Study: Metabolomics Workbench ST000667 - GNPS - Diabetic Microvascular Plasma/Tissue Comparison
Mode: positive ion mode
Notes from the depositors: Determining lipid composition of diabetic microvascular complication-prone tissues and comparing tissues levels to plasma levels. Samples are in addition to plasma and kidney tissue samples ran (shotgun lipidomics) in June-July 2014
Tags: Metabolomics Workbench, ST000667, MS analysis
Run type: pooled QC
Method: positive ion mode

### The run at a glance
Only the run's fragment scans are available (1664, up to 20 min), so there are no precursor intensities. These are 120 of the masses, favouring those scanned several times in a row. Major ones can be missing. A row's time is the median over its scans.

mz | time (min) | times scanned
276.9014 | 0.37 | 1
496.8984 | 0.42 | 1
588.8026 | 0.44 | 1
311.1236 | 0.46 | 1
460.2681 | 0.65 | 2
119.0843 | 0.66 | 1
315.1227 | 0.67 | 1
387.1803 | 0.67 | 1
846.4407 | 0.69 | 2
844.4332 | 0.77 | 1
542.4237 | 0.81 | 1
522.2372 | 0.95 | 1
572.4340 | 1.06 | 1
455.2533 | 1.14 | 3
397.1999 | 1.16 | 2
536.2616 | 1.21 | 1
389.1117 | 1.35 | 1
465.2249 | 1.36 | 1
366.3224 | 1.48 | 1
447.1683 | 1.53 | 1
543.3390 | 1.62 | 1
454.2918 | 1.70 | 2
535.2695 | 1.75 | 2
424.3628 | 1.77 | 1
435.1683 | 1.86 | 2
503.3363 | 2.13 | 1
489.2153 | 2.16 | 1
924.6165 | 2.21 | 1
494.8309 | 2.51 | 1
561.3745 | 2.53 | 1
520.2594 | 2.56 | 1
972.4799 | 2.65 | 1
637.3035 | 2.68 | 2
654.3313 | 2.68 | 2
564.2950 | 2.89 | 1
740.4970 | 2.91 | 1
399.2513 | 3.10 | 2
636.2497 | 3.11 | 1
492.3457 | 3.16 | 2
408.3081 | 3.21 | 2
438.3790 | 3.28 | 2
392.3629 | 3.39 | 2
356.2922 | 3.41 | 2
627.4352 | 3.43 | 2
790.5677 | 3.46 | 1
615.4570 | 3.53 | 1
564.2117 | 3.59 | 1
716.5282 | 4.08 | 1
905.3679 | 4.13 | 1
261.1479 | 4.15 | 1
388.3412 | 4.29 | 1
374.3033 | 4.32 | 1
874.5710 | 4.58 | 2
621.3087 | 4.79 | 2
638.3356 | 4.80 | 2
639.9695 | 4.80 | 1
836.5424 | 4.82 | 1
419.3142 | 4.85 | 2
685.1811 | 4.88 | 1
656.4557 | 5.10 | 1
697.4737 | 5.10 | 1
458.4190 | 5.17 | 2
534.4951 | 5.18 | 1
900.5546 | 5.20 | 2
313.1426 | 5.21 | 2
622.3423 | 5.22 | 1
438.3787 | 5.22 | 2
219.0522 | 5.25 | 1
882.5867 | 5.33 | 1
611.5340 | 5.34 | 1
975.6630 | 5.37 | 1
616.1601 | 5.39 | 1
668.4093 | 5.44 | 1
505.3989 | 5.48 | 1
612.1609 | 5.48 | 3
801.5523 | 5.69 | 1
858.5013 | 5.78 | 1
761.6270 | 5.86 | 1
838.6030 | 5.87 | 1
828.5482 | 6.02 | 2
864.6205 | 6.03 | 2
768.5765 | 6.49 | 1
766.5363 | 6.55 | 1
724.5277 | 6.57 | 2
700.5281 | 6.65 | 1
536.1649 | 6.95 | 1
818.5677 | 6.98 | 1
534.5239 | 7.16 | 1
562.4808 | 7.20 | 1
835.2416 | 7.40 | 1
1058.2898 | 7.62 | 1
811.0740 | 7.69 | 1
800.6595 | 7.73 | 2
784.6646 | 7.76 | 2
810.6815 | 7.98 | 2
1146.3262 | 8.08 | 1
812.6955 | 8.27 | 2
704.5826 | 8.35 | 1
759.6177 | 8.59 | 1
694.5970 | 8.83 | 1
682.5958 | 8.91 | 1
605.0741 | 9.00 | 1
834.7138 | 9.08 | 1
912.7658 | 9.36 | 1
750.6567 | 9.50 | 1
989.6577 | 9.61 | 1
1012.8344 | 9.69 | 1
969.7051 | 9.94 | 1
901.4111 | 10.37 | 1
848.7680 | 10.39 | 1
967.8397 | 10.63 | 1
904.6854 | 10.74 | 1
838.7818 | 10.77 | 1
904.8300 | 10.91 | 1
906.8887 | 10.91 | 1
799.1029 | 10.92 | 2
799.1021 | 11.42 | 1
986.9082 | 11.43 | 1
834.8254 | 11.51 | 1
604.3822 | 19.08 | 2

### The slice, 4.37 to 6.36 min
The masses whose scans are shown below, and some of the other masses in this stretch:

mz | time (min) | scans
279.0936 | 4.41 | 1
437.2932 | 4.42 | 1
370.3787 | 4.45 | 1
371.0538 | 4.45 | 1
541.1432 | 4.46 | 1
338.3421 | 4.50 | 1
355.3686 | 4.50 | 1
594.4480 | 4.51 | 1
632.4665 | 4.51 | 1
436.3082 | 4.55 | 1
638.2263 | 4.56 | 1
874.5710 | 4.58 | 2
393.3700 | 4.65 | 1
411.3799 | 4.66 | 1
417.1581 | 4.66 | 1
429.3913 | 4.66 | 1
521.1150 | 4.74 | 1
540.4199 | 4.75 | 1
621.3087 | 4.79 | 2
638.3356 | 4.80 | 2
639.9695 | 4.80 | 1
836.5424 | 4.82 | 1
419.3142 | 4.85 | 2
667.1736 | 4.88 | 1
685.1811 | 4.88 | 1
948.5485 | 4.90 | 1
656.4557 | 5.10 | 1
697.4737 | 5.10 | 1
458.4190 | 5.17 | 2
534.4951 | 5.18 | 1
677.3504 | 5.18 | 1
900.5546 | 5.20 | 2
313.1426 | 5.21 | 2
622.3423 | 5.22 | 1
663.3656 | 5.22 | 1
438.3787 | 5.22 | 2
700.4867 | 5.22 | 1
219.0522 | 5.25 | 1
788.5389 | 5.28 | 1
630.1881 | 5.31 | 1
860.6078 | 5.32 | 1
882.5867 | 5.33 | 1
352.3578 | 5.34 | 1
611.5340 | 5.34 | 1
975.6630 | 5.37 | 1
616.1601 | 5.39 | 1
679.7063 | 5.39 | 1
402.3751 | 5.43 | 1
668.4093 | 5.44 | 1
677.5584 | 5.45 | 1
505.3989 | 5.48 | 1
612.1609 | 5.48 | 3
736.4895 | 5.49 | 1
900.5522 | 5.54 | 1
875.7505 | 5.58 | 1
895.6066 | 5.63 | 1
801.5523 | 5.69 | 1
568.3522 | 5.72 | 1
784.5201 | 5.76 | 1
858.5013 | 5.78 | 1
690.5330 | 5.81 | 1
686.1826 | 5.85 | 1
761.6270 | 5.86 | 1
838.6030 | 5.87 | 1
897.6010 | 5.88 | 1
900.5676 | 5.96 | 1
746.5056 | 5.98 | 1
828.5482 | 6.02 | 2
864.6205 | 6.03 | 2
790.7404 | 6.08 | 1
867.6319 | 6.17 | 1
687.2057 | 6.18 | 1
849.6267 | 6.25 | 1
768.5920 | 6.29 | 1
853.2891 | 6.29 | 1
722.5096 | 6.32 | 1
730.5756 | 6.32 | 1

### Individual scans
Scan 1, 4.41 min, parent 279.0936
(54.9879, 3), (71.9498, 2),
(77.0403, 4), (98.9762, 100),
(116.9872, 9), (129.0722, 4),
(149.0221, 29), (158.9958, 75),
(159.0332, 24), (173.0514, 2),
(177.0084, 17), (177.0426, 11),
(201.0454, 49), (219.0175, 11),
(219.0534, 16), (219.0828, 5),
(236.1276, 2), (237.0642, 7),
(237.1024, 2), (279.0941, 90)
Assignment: The ion is C18H16OP+. Much of the strong signal is not assigned to this ion.

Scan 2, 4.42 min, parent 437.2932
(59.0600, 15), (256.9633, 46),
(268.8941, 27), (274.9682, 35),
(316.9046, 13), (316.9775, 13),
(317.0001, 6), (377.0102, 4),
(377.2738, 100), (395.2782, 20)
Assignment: Mass differences fit C2H4O2 to 377.2738. Fragments with one fitting formula: 59.0600 C2H7N2+.

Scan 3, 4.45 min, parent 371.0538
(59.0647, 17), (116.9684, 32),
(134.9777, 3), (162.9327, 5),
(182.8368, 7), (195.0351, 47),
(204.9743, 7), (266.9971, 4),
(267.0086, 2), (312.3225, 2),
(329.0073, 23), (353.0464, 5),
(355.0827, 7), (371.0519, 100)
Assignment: Likely metal adduct ion. A better scan would help confirm this.

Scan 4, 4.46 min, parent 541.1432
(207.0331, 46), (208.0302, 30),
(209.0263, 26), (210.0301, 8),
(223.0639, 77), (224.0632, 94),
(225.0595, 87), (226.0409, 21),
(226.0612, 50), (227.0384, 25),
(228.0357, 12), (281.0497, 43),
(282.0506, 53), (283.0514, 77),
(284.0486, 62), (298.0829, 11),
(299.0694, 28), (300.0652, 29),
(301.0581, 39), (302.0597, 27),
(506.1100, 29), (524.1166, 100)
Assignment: Mass differences fit NH3 to 524.1166, H2O + NH3 to 506.1100.

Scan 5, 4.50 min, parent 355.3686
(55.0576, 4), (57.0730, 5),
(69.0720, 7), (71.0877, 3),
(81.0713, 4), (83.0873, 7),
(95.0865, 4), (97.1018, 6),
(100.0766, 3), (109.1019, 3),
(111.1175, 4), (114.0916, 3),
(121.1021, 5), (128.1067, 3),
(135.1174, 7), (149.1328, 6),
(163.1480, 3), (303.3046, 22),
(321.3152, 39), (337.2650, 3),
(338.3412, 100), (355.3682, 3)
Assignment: Tentative composition C22H47N2O+.
Fragment ions:
  95.0865: C7H11+
  97.1018: C7H13+
  121.1021: C9H13+
  135.1174: C10H15+
  149.1328: C11H17+
  338.3412: C22H44NO+
  355.3682: C22H47N2O+ precursor

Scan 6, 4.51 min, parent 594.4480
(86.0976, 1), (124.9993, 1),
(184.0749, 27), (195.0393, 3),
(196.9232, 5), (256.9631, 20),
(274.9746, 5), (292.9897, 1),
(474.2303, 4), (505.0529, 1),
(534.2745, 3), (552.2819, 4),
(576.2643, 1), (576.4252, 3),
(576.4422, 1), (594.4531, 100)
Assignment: Ion C31H65NO7P+, likely [M+H]+ of C31H64NO7P; structure open.

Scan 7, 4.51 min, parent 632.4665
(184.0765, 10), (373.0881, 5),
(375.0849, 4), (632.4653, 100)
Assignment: A weak lead: LPC 26:2, C34H66NO7P, [M+H]+. A better scan would help confirm this.
Fragment ions:
  184.0765: C12H10NO+
  632.4653: C34H67NO7P+ precursor

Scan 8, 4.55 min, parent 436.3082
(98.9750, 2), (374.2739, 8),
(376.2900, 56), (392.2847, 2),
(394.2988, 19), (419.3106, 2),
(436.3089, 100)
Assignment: Mass differences fit C2H2O to 394.2988, C2H4O2 to 376.2900. Tentative formulas, best first: C22H46NO5S+, score 0.49.

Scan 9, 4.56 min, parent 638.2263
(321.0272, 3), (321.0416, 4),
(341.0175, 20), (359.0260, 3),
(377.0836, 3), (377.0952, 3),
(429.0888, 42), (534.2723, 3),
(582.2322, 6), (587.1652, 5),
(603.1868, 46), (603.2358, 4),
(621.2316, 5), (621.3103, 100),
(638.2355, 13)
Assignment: Likely siloxane background ion.

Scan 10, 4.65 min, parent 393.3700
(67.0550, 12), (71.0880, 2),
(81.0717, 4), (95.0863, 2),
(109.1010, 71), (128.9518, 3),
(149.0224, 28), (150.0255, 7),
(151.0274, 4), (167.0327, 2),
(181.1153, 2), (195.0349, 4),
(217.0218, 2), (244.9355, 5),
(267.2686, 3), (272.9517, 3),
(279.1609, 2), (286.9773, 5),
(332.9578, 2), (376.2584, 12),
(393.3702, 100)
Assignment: Fragments with one fitting formula: 109.1010 C8H13+, 67.0550 C5H7+.

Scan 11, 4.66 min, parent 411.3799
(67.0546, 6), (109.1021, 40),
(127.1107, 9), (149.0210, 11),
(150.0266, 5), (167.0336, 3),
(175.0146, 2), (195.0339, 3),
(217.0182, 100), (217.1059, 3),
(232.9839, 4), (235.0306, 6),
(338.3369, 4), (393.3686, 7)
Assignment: Fragments with one fitting formula: 109.1021 C8H13+, 67.0546 C5H7+.

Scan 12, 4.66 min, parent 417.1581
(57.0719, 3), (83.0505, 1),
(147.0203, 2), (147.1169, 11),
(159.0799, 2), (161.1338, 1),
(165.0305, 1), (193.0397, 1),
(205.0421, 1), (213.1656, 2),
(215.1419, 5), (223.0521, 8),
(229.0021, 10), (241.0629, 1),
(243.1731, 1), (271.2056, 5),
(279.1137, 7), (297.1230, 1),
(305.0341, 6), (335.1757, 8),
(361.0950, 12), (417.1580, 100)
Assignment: [M+H]+ of C19H30O6P2, probably CC(C)(C)c1ccc(OP2OCC3(COP(O)OC3)CO2)c(C(C)(C)C)c1. Likely class: Benzene and substituted derivatives.
Structure candidates for C19H30O6P2 [M+H]+, most likely first:
  0.79 CC(C)(C)c1ccc(OP2OCC3(COP(O)OC3)CO2)c(C(C)(C)C)c1
  0.21 other
Fragment ions:
  147.0203: C5H8O3P+
  147.1169: C11H15+
  159.0799: C11H11O+
  161.1338: C12H17+
  193.0397: C3H15O5P2+
  223.0521: C11H12O3P+
  229.0021: C5H11O6P2+ (piece *OP1OCC2(COP(O)OC2)CO1)
  305.0341: C11H15O6P2+
  335.1757: C19H28O3P+
  361.0950: C15H23O6P2+
  417.1580: C19H31O6P2+ precursor

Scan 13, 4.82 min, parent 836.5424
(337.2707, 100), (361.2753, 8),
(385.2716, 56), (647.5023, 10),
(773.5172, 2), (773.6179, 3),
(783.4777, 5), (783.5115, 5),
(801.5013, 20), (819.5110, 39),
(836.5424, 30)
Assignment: Tentative composition C46H79NO10P+. Another ion of the same compound would help confirm this.

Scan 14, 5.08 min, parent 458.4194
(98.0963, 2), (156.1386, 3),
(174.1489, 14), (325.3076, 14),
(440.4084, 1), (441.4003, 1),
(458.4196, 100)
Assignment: Ion C27H56NO4+, likely [M+H]+ of C27H55NO4; structure open. Likely class: Fatty Acyls.
Structure candidates for C27H55NO4 [M+H]+, most likely first:
  0.10 CCCCCCCCCCCCCCCCCC(=O)OC(C)CN(CC(C)O)CC(C)O (in silico)
  0.90 other
Fragment ions:
  98.0963: C6H12N+
  156.1386: C9H18NO+
  174.1489: C9H20NO2+
  440.4084: C27H54NO3+
  458.4196: C27H56NO4+ precursor

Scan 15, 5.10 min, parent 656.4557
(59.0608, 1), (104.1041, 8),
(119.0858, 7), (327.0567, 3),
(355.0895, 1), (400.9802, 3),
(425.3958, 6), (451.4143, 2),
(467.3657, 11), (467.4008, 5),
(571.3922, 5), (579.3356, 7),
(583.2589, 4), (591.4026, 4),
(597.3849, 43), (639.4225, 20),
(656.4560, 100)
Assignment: Mass differences fit C3H9N to 597.3849. Fragments with one fitting formula: 119.0858 C9H11+.

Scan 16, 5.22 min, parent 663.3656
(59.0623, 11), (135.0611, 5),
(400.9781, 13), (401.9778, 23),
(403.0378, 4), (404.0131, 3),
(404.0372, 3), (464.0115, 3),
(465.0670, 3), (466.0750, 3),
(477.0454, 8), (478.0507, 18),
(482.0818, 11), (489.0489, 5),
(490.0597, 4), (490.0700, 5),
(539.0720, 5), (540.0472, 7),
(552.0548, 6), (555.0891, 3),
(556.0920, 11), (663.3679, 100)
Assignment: Tentative composition C35H57N2O6P2+. Another ion of the same compound would help confirm this.

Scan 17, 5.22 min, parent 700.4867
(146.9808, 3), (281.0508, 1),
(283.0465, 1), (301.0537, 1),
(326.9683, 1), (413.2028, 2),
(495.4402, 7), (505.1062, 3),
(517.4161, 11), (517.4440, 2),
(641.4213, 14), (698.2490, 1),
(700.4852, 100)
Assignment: A weak lead: PC 28:0, C36H72NO8P, [M+Na]+.

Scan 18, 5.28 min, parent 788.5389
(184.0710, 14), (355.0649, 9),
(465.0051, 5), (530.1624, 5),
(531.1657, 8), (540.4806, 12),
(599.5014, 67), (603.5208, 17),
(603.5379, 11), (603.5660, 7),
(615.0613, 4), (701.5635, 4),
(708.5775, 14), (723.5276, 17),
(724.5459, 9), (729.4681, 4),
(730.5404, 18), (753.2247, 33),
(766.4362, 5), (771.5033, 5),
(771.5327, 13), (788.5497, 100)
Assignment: Tentative composition C42H79NO10P+. Likely class: Glycerophospholipids.
Fragment ions:
  540.4806: C36H62NO2+
  599.5014: C39H67O4+
  603.5208: C35H71O7+
  603.5379: C39H71O4+
  708.5775: C42H78NO7+
  729.4681: C39H70O10P+
  730.5404: C40H77NO8P+
  788.5497: C42H79NO10P+ precursor

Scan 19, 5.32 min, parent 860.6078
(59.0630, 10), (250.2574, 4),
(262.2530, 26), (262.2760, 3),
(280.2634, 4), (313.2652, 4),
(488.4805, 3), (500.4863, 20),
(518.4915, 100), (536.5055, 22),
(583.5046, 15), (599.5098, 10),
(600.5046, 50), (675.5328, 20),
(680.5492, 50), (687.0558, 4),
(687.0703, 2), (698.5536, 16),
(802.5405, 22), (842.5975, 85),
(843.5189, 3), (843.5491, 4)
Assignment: A weak lead: Hex2Cer 34:2;O2, C46H85NO13, [M+H]+.
Fragment ions:
  262.2530: C18H32N+
  500.4863: C34H62NO+
  518.4915: C34H64NO2+
  536.5055: C34H66NO3+
  680.5492: C40H74NO7+
  698.5536: C40H76NO8+
  802.5405: C43H78O13+•
  842.5975: C46H84NO12+

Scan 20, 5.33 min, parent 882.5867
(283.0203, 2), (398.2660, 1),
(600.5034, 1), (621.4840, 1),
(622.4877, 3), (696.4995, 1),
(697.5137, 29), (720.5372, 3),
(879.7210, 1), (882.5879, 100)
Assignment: Comes out with scan 19, and together they fit one molecule, C46H85NO13, as [M+H]+ there and [M+Na]+ here. A weak lead: Hex2Cer 34:2;O2, C46H85NO13, [M+Na]+. Another ion of the same compound would help confirm this.
Fragment ions:
  622.4877: C33H68NO9+
  696.4995: C37H71NNaO9+
  720.5372: C40H75NNaO8+
  882.5879: C46H85NNaO13+ precursor

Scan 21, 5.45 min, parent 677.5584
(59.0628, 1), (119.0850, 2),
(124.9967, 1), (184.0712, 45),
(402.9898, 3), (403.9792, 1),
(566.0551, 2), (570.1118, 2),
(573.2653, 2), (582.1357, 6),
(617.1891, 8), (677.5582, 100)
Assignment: Tentative composition C37H78N2O6P+. A better scan would help confirm this.

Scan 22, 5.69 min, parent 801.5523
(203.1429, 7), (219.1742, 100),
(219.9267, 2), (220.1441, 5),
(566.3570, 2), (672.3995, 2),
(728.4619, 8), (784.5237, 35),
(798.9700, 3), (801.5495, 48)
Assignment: Tentatively Irganox 3114, CC(C)(C)c1cc(Cn2c(=O)n(Cc3cc(C(C)(C)C)c(O)c(C(C)(C)C)c3)c(=O)n(Cc3cc(C(C)(C)C)c(O)c(C(C)(C)C)c3)c2=O)cc(C(C)(C)C)c1O (C48H69N3O6, [M+NH4]+). Likely class: Benzene and substituted derivatives.
Structure candidates for C48H69N3O6 [M+NH4]+, most likely first:
  0.66 Irganox 3114, CC(C)(C)c1cc(Cn2c(=O)n(Cc3cc(C(C)(C)C)c(O)c(C(C)(C)C)c3)c(=O)n(Cc3cc(C(C)(C)C)c(O)c(C(C)(C)C)c3)c2=O)cc(C(C)(C)C)c1O
  0.34 other
Fragment ions:
  203.1429: C14H19O+
  219.1742: C15H23O+
  220.1441: C12H18N3O+
  728.4619: C44H62N3O6+
  784.5237: C48H70N3O6+
  801.5495: C48H73N4O6+ precursor

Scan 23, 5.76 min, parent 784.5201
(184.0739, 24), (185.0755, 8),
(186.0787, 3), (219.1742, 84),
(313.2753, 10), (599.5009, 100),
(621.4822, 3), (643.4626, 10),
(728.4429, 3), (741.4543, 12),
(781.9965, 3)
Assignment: Elutes with scan 22, and the two masses fit one molecule, C48H69N3O6, as [M+NH4]+ there and [M+H]+ here. So this ion is probably C48H70N3O6+.

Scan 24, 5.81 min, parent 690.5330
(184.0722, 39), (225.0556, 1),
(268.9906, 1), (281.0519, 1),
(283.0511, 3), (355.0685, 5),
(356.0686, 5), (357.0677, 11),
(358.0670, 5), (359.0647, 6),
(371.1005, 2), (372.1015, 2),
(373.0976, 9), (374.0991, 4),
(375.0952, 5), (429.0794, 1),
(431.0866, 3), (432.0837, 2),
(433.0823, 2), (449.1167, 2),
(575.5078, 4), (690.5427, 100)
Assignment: Tentative formulas, best first: C38H78NO5P2+, score 0.15.

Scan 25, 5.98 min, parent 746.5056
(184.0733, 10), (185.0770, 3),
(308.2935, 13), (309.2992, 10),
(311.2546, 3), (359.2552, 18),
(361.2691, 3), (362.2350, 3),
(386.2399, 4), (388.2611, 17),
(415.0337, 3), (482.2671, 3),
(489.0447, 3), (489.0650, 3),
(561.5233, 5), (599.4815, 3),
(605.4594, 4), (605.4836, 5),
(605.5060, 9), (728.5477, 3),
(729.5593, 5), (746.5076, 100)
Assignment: Tentative composition C43H73NO7P+. A better scan would help confirm this.
Fragment ions:
  184.0733: C5H15NO4P+
  308.2935: C20H38NO+
  362.2350: C21H32NO4+
  388.2611: C20H39NO4P+
  482.2671: C25H41NO6P+
  561.5233: C37H69O3+
  605.4594: C40H61O4+
  605.5060: C38H70O3P+
  746.5076: C43H73NO7P+ precursor

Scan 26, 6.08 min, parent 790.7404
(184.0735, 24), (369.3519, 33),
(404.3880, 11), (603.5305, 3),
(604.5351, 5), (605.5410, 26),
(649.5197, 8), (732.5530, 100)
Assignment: Tentative composition C54H96NO2+. Much of the strong signal is not assigned to this ion.

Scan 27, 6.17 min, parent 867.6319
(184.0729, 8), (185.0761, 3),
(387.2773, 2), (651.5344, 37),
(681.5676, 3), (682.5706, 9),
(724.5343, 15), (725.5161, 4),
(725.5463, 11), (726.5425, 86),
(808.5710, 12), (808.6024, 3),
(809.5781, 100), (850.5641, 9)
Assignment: A weak lead: SM 45:7;O2, C50H89N2O6P, [M+Na]+.
Fragment ions:
  808.5710: C48H82NaO6P+•
  809.5781: C48H83NaO6P+

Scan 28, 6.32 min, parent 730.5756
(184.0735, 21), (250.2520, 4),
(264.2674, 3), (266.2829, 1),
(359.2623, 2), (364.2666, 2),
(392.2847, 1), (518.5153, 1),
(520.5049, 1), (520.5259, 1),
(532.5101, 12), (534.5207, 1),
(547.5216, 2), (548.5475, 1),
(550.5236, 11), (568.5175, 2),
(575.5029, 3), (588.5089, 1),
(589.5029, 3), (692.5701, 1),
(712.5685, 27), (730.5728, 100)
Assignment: The ion is best explained as C41H81NO7P+.
Fragment ions:
  184.0735: C5H15NO4P+
  250.2520: C17H32N+
  264.2674: C18H34N+
  532.5101: C35H66NO2+
  575.5029: C37H67O4+
  712.5685: C41H79NO6P+
  730.5728: C41H81NO7P+ precursor

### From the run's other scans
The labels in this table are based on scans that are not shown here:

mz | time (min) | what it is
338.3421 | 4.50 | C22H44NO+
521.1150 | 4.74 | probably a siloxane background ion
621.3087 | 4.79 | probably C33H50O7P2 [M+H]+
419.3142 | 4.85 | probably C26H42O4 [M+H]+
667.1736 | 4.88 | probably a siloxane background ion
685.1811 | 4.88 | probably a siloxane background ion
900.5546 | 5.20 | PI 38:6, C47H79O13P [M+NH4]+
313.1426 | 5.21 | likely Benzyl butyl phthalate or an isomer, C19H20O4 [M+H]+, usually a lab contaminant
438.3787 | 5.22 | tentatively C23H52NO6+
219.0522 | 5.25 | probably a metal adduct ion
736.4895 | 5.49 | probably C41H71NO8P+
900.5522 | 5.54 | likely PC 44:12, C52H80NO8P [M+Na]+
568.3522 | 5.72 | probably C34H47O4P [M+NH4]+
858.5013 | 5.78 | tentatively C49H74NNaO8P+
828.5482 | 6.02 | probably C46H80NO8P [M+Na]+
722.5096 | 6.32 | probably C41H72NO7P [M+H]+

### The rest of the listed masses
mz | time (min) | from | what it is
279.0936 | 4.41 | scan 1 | probably C18H16OP+ (the spectrum may be mixed)
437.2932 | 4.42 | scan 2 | unlabelled
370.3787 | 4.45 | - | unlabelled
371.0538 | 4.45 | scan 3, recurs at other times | probably a metal adduct ion (perhaps background, or a peak's tail)
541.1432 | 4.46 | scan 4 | unlabelled
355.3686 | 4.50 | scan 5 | tentatively C22H47N2O+
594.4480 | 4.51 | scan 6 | probably C31H64NO7P [M+H]+
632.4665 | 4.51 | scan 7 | tentatively LPC 26:2, C34H66NO7P [M+H]+
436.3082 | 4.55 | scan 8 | unlabelled
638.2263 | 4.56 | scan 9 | probably a siloxane background ion
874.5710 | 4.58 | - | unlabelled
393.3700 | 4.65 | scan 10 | unlabelled
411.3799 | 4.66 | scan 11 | unlabelled
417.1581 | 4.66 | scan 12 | likely CC(C)(C)c1ccc(OP2OCC3(COP(O)OC3)CO2)c(C(C)(C)C)c1, C19H30O6P2 [M+H]+, usually a lab contaminant
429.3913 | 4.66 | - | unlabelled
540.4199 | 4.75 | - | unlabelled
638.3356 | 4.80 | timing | probably [M+NH4]+ of the molecule that gives 621.3087 (C33H50O7P2)
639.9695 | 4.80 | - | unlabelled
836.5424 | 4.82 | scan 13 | tentatively C46H79NO10P+
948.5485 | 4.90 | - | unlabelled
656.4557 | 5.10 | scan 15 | unlabelled
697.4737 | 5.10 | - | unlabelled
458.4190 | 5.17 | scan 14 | probably C27H55NO4 [M+H]+
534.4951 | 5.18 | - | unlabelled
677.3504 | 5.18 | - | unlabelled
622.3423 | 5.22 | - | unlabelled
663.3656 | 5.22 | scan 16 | tentatively C35H57N2O6P2+
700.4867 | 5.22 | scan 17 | tentatively PC 28:0, C36H72NO8P [M+Na]+
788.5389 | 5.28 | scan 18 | tentatively C42H79NO10P+
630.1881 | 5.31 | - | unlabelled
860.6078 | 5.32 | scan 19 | tentatively Hex2Cer 34:2;O2, C46H85NO13 [M+H]+
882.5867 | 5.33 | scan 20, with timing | probably [M+Na]+ of the molecule that gives 860.6078 (tentatively Hex2Cer 34:2;O2)
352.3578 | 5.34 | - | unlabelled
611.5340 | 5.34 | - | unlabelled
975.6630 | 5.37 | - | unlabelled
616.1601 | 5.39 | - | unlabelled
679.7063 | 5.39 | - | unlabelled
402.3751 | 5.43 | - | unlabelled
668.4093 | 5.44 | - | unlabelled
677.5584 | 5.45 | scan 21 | tentatively C37H78N2O6P+
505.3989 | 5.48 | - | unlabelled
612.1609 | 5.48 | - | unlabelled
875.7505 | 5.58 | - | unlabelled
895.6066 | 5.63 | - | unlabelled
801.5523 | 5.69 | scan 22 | tentatively Irganox 3114, C48H69N3O6 [M+NH4]+, usually a lab contaminant
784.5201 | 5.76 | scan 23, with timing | probably [M+H]+ of the molecule that gives 801.5523 (tentatively Irganox 3114), usually a lab contaminant
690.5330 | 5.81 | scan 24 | unlabelled
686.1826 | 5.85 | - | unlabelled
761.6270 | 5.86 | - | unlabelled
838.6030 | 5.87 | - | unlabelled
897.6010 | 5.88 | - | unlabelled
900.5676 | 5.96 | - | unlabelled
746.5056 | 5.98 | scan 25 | tentatively C43H73NO7P+
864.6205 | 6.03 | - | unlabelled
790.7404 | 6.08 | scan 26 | tentatively C54H96NO2+ (the spectrum may be mixed)
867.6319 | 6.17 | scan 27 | tentatively SM 45:7;O2, C50H89N2O6P [M+Na]+
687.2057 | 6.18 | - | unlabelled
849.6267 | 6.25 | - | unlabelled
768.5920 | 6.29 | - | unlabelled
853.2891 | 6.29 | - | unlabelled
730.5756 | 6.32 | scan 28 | C41H81NO7P+

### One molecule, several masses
- At 4.79 min, 2 masses probably come from one molecule, C33H50O7P2: 621.3087 [M+H]+ and 638.3356 [M+NH4]+.
- At 5.32 min, 2 masses probably come from one molecule, tentatively Hex2Cer 34:2;O2 (C46H85NO13): 860.6078 [M+H]+ and 882.5867 [M+Na]+.
- At 5.69 min, 2 masses probably come from one molecule, tentatively Irganox 3114 (C48H69N3O6), usually a lab contaminant: 801.5523 [M+NH4]+ and 784.5201 [M+H]+.